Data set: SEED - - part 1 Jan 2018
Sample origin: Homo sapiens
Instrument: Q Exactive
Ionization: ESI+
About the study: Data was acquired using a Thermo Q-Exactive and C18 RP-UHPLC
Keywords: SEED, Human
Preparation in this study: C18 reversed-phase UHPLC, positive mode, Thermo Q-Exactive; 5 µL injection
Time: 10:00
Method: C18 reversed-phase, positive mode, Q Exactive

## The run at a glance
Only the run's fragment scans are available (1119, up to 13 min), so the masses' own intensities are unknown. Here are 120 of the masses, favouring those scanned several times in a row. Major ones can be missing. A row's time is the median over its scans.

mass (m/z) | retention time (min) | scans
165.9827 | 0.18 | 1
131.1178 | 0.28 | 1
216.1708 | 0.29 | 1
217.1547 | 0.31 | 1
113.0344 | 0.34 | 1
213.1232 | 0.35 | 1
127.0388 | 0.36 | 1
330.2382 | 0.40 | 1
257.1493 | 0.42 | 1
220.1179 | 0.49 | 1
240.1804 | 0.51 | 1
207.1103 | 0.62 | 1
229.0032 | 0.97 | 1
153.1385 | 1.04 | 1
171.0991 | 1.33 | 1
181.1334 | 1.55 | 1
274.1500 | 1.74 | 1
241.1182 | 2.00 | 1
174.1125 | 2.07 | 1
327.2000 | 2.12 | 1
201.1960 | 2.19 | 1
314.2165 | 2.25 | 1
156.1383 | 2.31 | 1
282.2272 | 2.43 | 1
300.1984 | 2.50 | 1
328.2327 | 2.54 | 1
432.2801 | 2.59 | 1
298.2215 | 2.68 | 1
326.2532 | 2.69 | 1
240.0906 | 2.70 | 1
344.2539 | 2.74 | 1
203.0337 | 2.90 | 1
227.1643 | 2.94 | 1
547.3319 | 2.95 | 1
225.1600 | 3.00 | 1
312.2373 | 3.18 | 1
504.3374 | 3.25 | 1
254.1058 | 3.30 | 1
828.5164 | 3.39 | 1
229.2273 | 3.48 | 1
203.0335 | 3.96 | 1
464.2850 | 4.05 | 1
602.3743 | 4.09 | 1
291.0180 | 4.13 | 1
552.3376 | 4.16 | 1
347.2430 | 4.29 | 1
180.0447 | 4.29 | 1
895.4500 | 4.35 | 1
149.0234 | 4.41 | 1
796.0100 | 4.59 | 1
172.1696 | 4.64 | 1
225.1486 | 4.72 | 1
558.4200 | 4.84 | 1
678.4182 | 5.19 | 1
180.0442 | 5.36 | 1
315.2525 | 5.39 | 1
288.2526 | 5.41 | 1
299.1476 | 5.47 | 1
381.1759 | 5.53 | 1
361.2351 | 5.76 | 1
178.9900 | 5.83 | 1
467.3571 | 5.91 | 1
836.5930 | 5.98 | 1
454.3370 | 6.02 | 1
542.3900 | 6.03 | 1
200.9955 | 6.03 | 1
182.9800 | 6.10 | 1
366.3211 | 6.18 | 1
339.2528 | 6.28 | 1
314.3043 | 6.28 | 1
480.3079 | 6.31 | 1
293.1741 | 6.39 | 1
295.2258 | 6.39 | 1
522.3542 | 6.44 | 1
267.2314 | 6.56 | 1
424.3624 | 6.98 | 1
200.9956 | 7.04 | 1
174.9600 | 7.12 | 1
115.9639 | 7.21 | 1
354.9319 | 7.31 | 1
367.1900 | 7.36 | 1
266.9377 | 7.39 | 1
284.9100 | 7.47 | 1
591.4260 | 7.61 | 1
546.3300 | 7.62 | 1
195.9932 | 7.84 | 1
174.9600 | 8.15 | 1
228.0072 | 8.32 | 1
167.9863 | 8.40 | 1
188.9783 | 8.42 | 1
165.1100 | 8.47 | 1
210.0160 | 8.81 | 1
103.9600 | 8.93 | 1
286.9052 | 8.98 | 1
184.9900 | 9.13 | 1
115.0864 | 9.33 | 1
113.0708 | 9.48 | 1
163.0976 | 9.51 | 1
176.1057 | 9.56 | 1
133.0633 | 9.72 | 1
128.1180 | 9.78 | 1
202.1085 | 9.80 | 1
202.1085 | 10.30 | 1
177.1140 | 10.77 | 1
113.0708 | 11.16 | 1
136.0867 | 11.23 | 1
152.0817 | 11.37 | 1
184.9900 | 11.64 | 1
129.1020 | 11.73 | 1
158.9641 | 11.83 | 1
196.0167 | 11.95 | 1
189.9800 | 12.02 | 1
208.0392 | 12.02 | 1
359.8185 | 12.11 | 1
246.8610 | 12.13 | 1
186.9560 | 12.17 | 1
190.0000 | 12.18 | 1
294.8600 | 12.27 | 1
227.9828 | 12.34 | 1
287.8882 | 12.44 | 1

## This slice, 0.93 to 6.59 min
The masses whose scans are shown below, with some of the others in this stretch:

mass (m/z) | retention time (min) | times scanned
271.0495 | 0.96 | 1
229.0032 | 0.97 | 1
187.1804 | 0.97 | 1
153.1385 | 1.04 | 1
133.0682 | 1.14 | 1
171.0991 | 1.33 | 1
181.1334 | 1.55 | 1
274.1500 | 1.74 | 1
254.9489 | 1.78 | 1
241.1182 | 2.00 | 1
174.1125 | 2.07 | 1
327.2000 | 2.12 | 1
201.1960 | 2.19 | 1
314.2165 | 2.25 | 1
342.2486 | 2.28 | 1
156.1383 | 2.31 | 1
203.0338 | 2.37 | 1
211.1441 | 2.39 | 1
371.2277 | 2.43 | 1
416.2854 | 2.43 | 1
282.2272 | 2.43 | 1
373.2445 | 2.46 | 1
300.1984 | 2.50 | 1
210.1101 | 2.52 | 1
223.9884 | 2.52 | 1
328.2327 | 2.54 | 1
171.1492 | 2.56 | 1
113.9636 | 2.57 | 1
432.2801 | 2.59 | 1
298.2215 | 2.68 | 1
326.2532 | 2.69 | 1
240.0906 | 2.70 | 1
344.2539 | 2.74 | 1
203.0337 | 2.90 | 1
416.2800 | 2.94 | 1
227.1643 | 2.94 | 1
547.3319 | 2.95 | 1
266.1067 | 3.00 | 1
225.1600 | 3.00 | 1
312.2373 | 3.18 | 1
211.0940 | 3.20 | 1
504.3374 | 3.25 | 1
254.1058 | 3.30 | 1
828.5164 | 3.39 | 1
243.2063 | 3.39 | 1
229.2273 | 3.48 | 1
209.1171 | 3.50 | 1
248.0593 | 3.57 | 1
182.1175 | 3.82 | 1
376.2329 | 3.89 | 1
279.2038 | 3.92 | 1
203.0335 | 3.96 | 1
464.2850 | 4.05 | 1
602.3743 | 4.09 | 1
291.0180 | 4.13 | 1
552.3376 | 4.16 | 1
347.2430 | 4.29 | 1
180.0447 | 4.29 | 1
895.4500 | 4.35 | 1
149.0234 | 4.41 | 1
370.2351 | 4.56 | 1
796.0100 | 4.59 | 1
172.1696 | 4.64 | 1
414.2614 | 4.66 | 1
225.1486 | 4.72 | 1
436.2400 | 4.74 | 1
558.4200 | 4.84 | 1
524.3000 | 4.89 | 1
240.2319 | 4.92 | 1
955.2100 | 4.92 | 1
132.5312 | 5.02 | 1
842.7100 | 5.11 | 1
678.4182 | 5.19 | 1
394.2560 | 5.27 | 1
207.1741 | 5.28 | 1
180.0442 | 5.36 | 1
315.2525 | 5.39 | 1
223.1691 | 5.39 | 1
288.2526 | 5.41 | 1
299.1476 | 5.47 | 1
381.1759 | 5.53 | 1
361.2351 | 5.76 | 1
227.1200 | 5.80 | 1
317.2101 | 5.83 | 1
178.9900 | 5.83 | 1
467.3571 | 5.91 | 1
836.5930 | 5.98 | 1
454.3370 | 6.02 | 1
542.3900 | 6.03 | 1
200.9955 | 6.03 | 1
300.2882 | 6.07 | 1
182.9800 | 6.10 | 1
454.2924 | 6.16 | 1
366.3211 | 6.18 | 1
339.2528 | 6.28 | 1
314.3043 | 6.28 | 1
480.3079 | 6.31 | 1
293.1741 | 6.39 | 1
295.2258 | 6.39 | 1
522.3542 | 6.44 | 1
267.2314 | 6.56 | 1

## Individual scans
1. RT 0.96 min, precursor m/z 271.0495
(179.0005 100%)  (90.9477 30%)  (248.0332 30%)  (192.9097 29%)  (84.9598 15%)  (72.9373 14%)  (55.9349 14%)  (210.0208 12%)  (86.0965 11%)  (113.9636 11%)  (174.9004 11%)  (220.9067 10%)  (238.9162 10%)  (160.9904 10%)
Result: Reads as iron adduct ion (FeC7H20N2O3Cl+). (p = 0.78)

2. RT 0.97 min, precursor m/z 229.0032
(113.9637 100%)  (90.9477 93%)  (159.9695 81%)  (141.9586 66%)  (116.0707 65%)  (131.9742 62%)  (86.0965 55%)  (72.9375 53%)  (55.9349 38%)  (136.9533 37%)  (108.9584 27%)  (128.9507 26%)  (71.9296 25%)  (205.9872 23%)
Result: Likely inorganic or metal-containing ion. (p = 0.80)

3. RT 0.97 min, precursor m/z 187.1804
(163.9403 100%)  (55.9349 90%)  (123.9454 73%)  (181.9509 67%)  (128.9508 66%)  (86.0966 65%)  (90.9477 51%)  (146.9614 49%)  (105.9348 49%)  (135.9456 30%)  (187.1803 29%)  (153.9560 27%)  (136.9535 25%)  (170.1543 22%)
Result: Likely formula C10H22N2O ([M+H]+, ion C10H23N2O+). Some main peaks are unassigned, so the spectrum may be mixed.

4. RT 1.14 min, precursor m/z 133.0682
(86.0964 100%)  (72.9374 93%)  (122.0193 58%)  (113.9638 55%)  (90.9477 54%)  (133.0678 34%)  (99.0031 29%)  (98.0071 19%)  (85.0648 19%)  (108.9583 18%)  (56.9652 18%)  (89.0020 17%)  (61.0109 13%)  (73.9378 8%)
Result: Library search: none. No formula scored well. Neutral losses: CH4S to 85.0648.

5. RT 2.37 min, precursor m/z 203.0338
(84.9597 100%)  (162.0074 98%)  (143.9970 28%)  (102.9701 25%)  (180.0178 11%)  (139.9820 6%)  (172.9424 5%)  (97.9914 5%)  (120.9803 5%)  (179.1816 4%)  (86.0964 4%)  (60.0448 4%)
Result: Reads as calcium adduct ion (CaC5H11N2O4+). (p = 0.66)

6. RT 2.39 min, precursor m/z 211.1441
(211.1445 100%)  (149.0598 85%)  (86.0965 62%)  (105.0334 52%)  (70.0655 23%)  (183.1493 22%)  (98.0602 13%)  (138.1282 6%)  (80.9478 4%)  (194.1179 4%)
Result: Ion formula C11H19N2O2+; adduct and structure open. (p = 0.99).
Fragment ions: 70.0655 C4H8N+; 86.0965 C5H12N+; 98.0602 C5H8NO+; 105.0334 C7H5O+; 138.1282 C9H16N+ (loss of C2H3NO2); 183.1493 C10H19N2O+ (loss of CO); 194.1179 C11H16NO2+ (loss of NH3); 211.1445 precursor

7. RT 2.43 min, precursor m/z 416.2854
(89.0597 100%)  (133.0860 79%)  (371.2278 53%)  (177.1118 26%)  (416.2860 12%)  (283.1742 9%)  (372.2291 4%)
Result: Likely formula C18H38O9 ([M+NH4]+, ion C18H42NO9+). (p = 0.84). Likely class: Organooxygen compounds.
Ranked candidates for C18H38O9 [M+NH4]+: 3,6,9,12,15,18,21,24-octaoxahexacosan-1-ol, CCOCCOCCOCCOCCOCCOCCOCCOCCO, p=0.41; other, p=0.59
Fragment ions: 89.0597 C4H9O2+; 133.0860 C6H13O3+; 177.1118 C8H17O4+; 283.1742 C12H27O7+; 371.2278 C16H35O9+ (loss of C2H7N); 416.2860 precursor

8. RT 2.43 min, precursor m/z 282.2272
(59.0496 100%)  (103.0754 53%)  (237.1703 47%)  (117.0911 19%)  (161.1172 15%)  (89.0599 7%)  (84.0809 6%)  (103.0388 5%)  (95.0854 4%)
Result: Best ion formula, uncertain: C13H32NO5+. (p = 0.70).
Fragment ions: 59.0496 C3H7O+; 89.0599 C4H9O2+; 95.0854 C7H11+; 103.0388 C4H7O3+; 103.0754 C5H11O2+; 117.0911 C6H13O2+; 237.1703 C11H25O5+ (loss of C2H7N)

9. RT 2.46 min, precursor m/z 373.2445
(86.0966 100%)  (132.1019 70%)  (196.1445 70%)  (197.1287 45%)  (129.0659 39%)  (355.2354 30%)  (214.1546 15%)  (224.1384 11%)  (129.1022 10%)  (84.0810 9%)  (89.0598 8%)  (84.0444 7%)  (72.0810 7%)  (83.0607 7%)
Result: Likely formula C17H32N4O5 ([M+H]+, ion C17H33N4O5+). (p = 0.97).
Ranked candidates for C17H32N4O5 [M+H]+: Gln-Ile-Leu, CCC(C)C(NC(=O)C(N)CCC(N)=O)C(=O)NC(CC(C)C)C(=O)O, p=0.08; Gln-Leu-Ile, CCC(C)C(NC(=O)C(CC(C)C)NC(=O)C(N)CCC(N)=O)C(=O)O, p=0.05; Gln-Leu-Leu, CC(C)CC(NC(=O)C(CC(C)C)NC(=O)C(N)CCC(N)=O)C(=O)O, p=0.05; other, p=0.82
Fragment ions: 72.0810 C4H10N+; 83.0607 C4H7N2+; 84.0444 C4H6NO+; 84.0810 C5H10N+; 86.0966 C5H12N+; 129.0659 C5H9N2O2+; 129.1022 C6H13N2O+; 132.1019 C6H14NO2+; 196.1445 C10H18N3O+; 197.1287 C10H17N2O2+; 214.1546 C10H20N3O2+; 224.1384 C11H18N3O2+; 355.2354 C17H31N4O4+ (loss of H2O)

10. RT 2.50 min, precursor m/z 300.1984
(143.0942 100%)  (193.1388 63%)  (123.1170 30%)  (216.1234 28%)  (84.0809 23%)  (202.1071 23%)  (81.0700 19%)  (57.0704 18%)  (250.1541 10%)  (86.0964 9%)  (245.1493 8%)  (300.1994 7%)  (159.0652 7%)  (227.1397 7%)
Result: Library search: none. No formula scored well. Small ions: 123.1170 C9H15+, 86.0964 C5H12N+, 84.0809 C5H10N+, 81.0700 C6H9+, 57.0704 C4H9+. Often a marker: 84.0809 (lysine or pipecolate immonium); isomers are possible.

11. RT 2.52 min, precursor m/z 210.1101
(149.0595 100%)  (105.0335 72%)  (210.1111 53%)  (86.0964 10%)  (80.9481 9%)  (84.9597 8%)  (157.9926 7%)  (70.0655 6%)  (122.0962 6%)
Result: Ion formula C9H17NNaO3+; adduct and structure open. This ion alone may not settle the call.

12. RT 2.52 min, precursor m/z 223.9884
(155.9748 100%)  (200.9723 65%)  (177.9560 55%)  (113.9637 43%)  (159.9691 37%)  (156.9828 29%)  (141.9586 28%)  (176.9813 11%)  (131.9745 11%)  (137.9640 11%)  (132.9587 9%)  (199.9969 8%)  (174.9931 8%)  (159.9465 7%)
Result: Likely inorganic or metal-containing ion. (p = 0.80)

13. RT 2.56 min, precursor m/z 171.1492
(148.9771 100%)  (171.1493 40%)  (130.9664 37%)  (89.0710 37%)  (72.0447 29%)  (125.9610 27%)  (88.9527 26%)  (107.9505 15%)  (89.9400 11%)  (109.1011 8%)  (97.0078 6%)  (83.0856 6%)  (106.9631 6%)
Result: Best ion formula, uncertain: C9H19N2O+. Some main peaks are unassigned, so the spectrum may be mixed.

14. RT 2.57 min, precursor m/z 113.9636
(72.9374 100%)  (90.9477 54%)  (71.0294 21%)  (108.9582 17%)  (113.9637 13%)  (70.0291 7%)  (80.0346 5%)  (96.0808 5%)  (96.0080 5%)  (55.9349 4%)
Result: Reads as iron adduct ion (FeC2H4NO+). (p = 0.97)

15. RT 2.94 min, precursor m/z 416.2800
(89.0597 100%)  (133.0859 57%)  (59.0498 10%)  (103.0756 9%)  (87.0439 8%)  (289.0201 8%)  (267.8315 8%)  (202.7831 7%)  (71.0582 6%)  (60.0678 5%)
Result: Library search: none. No formula scored well. Small ions: 89.0597 C4H9O2+, 87.0439 C4H7O2+, 59.0498 C3H7O+. Often a marker: 89.0597 (polyethylene glycol unit); isomers are possible.

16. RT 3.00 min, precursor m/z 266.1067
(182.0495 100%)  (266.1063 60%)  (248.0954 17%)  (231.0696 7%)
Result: [M+H]+ of C11H15N5OS, probably CSc1nc(NCC=C(C)CO)c2[nH]cnc2n1. (p = 0.80).
Ranked candidates for C11H15N5OS [M+H]+: CSc1nc(NCC=C(C)CO)c2[nH]cnc2n1, p=0.80; other, p=0.20
Fragment ions: 182.0495 C6H8N5S+ (piece *Nc1nc(SC)nc2nc[nH]c12); 231.0696 C11H11N4S+ (loss of H2O + NH3); 248.0954 C11H14N5S+ (loss of H2O); 266.1063 precursor

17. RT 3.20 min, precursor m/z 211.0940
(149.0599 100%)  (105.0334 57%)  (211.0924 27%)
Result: Ion formula C9H16NaO4+; adduct and structure open. This ion alone may not settle the call.

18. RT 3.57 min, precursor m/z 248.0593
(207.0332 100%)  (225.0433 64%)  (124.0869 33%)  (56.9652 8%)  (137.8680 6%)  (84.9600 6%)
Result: Likely siloxane background ion. (p = 0.95)

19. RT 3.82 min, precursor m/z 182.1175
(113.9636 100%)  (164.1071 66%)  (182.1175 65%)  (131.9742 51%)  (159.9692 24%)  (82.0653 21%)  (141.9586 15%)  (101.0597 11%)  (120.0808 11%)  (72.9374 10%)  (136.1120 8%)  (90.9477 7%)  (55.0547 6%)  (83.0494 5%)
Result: Best ion formula, uncertain: C10H16NO2+. Some main peaks are unassigned, so the spectrum may be mixed.

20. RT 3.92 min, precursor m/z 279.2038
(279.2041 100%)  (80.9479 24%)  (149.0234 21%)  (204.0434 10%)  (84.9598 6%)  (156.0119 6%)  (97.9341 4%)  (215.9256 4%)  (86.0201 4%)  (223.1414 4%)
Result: Ion formula C14H28N2NaO2+; adduct and structure open. This ion alone may not settle the call.

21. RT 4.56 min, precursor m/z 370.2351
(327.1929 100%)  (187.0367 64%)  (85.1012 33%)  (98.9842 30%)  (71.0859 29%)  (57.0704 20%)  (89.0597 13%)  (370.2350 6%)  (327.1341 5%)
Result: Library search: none. Ranked ion formulas (unconfirmed): C16H37NO6P+ 0.16. Small ions: 89.0597 C4H9O2+, 85.1012 C6H13+, 71.0859 C5H11+, 57.0704 C4H9+.

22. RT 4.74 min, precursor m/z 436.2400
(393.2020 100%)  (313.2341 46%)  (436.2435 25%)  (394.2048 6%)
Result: Best ion formula, uncertain: C18H40NNaO7P+. This ion alone may not settle the call. (p = 0.66).
Fragment ions: 313.2341 C16H34NaO4+; 393.2020 C16H35NaO7P+ (loss of C2H5N); 436.2435 precursor

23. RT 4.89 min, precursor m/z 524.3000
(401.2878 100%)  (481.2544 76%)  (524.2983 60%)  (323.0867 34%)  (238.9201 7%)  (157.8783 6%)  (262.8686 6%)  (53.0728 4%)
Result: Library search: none. Ranked ion formulas (unconfirmed): C24H47NO9P+ 0.15.

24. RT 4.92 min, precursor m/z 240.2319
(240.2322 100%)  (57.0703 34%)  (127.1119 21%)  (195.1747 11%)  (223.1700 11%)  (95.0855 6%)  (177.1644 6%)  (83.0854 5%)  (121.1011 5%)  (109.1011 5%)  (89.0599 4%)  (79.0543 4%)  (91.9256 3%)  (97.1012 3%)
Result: Best ion formula, uncertain: C15H30NO+. (p = 0.83).
Fragment ions: 57.0703 C4H9+; 79.0543 C6H7+; 83.0854 C6H11+; 95.0855 C7H11+; 97.1012 C7H13+; 109.1011 C8H13+; 121.1011 C9H13+; 127.1119 C8H15O+; 177.1644 C13H21+; 195.1747 C13H23O+ (loss of C2H7N); 240.2322 precursor

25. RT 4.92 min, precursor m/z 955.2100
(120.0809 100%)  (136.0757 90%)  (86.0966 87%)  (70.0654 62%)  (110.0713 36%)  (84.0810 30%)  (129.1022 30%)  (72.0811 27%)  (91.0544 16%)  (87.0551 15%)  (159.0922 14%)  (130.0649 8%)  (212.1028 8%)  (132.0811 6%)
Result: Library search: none. No formula scored well. Small ions: 132.0811 C9H10N+, 130.0649 C9H8N+, 120.0809 C8H10N+, 91.0544 C7H7+, 87.0551 C3H7N2O+, 86.0966 C5H12N+, 84.0810 C5H10N+, 72.0811 C4H10N+, 70.0654 C4H8N+. Often a marker: 120.0809 (phenylalanine immonium), 91.0544 (benzyl or tropylium), 86.0966 (leucine or isoleucine immonium); isomers are possible.

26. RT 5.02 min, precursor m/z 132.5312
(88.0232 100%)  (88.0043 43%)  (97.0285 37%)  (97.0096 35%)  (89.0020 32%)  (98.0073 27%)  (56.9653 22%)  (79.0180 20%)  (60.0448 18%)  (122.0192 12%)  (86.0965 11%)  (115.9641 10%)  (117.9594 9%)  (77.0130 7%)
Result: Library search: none. No formula scored well.

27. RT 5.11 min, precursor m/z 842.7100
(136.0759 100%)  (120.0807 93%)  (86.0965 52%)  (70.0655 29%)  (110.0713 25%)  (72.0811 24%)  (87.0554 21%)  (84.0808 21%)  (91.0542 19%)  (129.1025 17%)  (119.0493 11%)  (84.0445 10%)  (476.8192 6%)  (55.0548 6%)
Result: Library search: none. No formula scored well. Small ions: 120.0807 C8H10N+, 91.0542 C7H7+, 87.0554 C3H7N2O+, 86.0965 C5H12N+, 84.0808 C5H10N+, 84.0445 C4H6NO+, 72.0811 C4H10N+, 70.0655 C4H8N+, 55.0548 C4H7+. Often a marker: 120.0807 (phenylalanine immonium), 91.0542 (benzyl or tropylium), 86.0965 (leucine or isoleucine immonium); isomers are possible.

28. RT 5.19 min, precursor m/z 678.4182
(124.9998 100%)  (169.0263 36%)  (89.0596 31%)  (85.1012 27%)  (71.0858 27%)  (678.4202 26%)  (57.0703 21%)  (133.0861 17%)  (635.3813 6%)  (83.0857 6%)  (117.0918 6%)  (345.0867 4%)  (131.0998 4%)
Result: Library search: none. No formula scored well. Small ions: 117.0918 C6H13O2+, 89.0596 C4H9O2+, 85.1012 C6H13+, 83.0857 C6H11+, 71.0858 C5H11+, 57.0703 C4H9+. Often a marker: 89.0596 (polyethylene glycol unit); isomers are possible.

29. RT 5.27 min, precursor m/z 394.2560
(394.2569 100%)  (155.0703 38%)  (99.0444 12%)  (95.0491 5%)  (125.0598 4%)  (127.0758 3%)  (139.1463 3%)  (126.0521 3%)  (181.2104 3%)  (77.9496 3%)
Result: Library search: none. Ranked ion formulas (unconfirmed): C22H36NO5+ 0.10. Small ions: 127.0758 C7H11O2+.

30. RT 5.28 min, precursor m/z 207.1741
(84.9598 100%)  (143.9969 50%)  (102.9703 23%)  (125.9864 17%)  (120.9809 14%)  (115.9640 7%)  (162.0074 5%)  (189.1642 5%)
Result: Best ion formula, uncertain: C14H23O+. The call may need more than this one scan. Some main peaks are unassigned, so the spectrum may be mixed.

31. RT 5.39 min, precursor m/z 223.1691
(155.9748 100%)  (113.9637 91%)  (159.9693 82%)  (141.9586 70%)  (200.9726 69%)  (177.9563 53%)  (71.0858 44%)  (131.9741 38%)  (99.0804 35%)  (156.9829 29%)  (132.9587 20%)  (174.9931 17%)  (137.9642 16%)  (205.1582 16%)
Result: Ion formula C14H23O2+; adduct and structure open. A better scan would help confirm this. Some main peaks are unassigned, so the spectrum may be mixed.

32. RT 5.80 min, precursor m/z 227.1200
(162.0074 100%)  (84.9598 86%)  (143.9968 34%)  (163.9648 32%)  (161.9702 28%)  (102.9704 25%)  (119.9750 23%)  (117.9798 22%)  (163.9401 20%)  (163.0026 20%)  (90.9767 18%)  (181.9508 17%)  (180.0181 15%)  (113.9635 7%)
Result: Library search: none. No formula scored well.

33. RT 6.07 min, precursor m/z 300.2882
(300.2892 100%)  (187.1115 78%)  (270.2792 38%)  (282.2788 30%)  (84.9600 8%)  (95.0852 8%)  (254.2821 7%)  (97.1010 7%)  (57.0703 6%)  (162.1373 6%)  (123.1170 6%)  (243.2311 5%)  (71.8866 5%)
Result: Best ion formula, uncertain: C18H38NO2+.

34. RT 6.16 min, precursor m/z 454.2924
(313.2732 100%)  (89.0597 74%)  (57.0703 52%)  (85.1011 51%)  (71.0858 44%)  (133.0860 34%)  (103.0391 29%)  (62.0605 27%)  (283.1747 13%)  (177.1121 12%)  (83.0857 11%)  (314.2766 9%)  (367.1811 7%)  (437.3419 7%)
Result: lysophosphatidylethanolamine; LPE 16:0; C21H44NO7P; [M+H]+. Branching and the place of the chain on the backbone are not determined.
Fragment ions: 57.0703 C4H9+; 62.0605 C2H8NO+; 71.0858 C5H11+; 83.0857 C6H11+; 85.1011 C6H13+; 89.0597 C4H9O2+; 103.0391 C4H7O3+; 133.0860 C6H13O3+; 177.1121 C8H17O4+; 313.2732 C19H37O3+

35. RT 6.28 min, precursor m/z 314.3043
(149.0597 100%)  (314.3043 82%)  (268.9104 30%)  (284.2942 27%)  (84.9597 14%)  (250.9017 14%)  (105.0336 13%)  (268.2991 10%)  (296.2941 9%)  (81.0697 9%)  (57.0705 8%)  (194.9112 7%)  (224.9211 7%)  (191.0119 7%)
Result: Best ion formula, uncertain: C19H40NO2+.

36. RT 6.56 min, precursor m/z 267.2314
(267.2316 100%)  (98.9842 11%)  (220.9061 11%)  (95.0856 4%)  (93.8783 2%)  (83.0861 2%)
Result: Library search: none. No formula scored well. Small ions: 95.0856 C7H11+, 83.0861 C6H11+.

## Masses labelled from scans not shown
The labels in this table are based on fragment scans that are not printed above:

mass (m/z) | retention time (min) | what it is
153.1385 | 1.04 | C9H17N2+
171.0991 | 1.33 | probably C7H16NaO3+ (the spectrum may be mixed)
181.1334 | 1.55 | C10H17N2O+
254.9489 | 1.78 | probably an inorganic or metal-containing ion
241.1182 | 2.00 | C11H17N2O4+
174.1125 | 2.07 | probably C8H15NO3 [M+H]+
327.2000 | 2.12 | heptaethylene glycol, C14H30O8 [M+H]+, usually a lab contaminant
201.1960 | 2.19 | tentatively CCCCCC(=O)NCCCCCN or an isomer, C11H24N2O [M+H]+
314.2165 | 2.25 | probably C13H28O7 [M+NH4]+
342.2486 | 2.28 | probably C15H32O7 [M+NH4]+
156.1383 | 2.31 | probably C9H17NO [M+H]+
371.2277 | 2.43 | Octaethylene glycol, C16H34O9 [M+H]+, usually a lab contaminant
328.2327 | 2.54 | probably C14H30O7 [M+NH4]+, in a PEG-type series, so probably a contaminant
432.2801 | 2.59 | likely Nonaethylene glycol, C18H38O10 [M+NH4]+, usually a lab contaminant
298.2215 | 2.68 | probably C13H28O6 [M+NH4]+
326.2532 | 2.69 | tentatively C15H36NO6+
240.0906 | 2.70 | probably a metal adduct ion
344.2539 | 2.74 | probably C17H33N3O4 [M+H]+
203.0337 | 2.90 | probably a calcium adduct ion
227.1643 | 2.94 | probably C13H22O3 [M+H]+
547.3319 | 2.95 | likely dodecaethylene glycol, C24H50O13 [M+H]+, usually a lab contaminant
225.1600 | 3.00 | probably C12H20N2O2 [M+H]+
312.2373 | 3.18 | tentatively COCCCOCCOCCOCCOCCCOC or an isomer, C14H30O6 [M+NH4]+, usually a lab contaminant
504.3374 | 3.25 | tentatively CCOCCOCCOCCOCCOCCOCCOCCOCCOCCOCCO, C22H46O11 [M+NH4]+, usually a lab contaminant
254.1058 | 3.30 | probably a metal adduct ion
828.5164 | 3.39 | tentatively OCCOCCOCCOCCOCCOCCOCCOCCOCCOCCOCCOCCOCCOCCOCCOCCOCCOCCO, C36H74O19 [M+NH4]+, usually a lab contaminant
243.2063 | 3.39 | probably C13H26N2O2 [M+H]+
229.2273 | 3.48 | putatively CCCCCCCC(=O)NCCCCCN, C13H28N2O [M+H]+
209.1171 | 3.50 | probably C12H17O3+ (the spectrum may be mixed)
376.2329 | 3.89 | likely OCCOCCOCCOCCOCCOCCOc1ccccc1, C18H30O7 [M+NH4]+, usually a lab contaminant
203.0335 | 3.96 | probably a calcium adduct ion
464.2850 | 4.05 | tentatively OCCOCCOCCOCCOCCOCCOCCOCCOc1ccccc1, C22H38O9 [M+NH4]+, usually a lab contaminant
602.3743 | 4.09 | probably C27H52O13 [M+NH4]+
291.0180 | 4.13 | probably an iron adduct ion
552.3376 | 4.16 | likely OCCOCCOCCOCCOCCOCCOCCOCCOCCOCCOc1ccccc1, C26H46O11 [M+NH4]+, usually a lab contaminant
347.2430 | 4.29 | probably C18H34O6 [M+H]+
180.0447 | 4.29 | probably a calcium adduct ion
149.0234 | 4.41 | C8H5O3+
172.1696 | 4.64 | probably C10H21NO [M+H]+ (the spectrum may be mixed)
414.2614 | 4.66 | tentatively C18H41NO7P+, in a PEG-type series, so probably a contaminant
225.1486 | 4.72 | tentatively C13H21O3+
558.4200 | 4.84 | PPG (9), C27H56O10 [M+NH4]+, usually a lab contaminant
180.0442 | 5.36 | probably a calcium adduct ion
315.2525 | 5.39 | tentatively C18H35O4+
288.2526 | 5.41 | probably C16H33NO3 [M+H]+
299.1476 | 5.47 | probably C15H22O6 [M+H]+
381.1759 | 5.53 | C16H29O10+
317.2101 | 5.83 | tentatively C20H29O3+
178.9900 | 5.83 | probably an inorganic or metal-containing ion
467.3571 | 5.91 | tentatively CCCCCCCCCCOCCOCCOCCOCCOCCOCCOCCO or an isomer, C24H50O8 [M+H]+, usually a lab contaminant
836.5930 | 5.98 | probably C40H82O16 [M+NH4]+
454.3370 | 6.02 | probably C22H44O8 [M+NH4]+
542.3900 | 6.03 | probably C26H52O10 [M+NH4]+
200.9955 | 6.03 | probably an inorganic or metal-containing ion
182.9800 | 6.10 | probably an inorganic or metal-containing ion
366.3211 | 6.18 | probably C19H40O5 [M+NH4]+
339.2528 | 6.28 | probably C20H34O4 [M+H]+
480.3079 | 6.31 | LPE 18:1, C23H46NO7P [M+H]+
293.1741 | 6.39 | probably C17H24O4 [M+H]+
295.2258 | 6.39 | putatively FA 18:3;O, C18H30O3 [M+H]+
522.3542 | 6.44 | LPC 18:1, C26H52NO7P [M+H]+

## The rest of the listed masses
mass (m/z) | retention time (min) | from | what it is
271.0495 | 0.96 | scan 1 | probably an iron adduct ion
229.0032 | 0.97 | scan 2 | probably an inorganic or metal-containing ion
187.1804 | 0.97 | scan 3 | probably C10H22N2O [M+H]+ (the spectrum may be mixed)
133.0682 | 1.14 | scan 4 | unlabelled
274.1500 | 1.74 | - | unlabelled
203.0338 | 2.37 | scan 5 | probably a calcium adduct ion
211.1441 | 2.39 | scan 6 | C11H19N2O2+
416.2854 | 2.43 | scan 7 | probably C18H38O9 [M+NH4]+, in a PEG-type series, so probably a contaminant
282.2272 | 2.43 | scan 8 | tentatively C13H32NO5+
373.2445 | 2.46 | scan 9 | probably C17H32N4O5 [M+H]+
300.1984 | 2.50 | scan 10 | unlabelled
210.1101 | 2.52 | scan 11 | probably C9H17NNaO3+
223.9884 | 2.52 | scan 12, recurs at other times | probably an inorganic or metal-containing ion (perhaps background, or a peak's tail)
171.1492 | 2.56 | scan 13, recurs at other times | tentatively C9H19N2O+ (the spectrum may be mixed) (perhaps background, or a peak's tail)
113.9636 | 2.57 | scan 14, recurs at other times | probably an iron adduct ion (perhaps background, or a peak's tail)
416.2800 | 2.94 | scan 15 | unlabelled
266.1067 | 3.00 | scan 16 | likely CSc1nc(NCC=C(C)CO)c2[nH]cnc2n1, C11H15N5OS [M+H]+
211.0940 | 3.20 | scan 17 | probably C9H16NaO4+
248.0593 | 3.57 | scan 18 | probably a siloxane background ion
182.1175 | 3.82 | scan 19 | tentatively C10H16NO2+ (the spectrum may be mixed)
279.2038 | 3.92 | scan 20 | probably C14H28N2NaO2+
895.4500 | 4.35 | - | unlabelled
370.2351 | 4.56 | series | likely a PEG-type polymer or detergent, one of a series with steps of C2H4O
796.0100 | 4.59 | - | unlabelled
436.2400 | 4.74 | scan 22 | tentatively C18H40NNaO7P+
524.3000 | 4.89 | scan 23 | unlabelled
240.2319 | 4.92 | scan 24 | tentatively C15H30NO+
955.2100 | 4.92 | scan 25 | unlabelled
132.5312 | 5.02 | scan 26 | unlabelled
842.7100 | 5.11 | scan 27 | unlabelled
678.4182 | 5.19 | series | likely a PEG-type polymer or detergent, one of a series with steps of C2H4O
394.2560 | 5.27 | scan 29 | unlabelled
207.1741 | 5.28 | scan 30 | tentatively C14H23O+ (the spectrum may be mixed)
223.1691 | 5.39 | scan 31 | probably C14H23O2+ (the spectrum may be mixed)
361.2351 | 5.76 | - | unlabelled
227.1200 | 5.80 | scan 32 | unlabelled
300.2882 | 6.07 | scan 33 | tentatively C18H38NO2+
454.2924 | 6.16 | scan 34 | LPE 16:0, C21H44NO7P [M+H]+
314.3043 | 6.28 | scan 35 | tentatively C19H40NO2+
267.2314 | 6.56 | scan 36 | unlabelled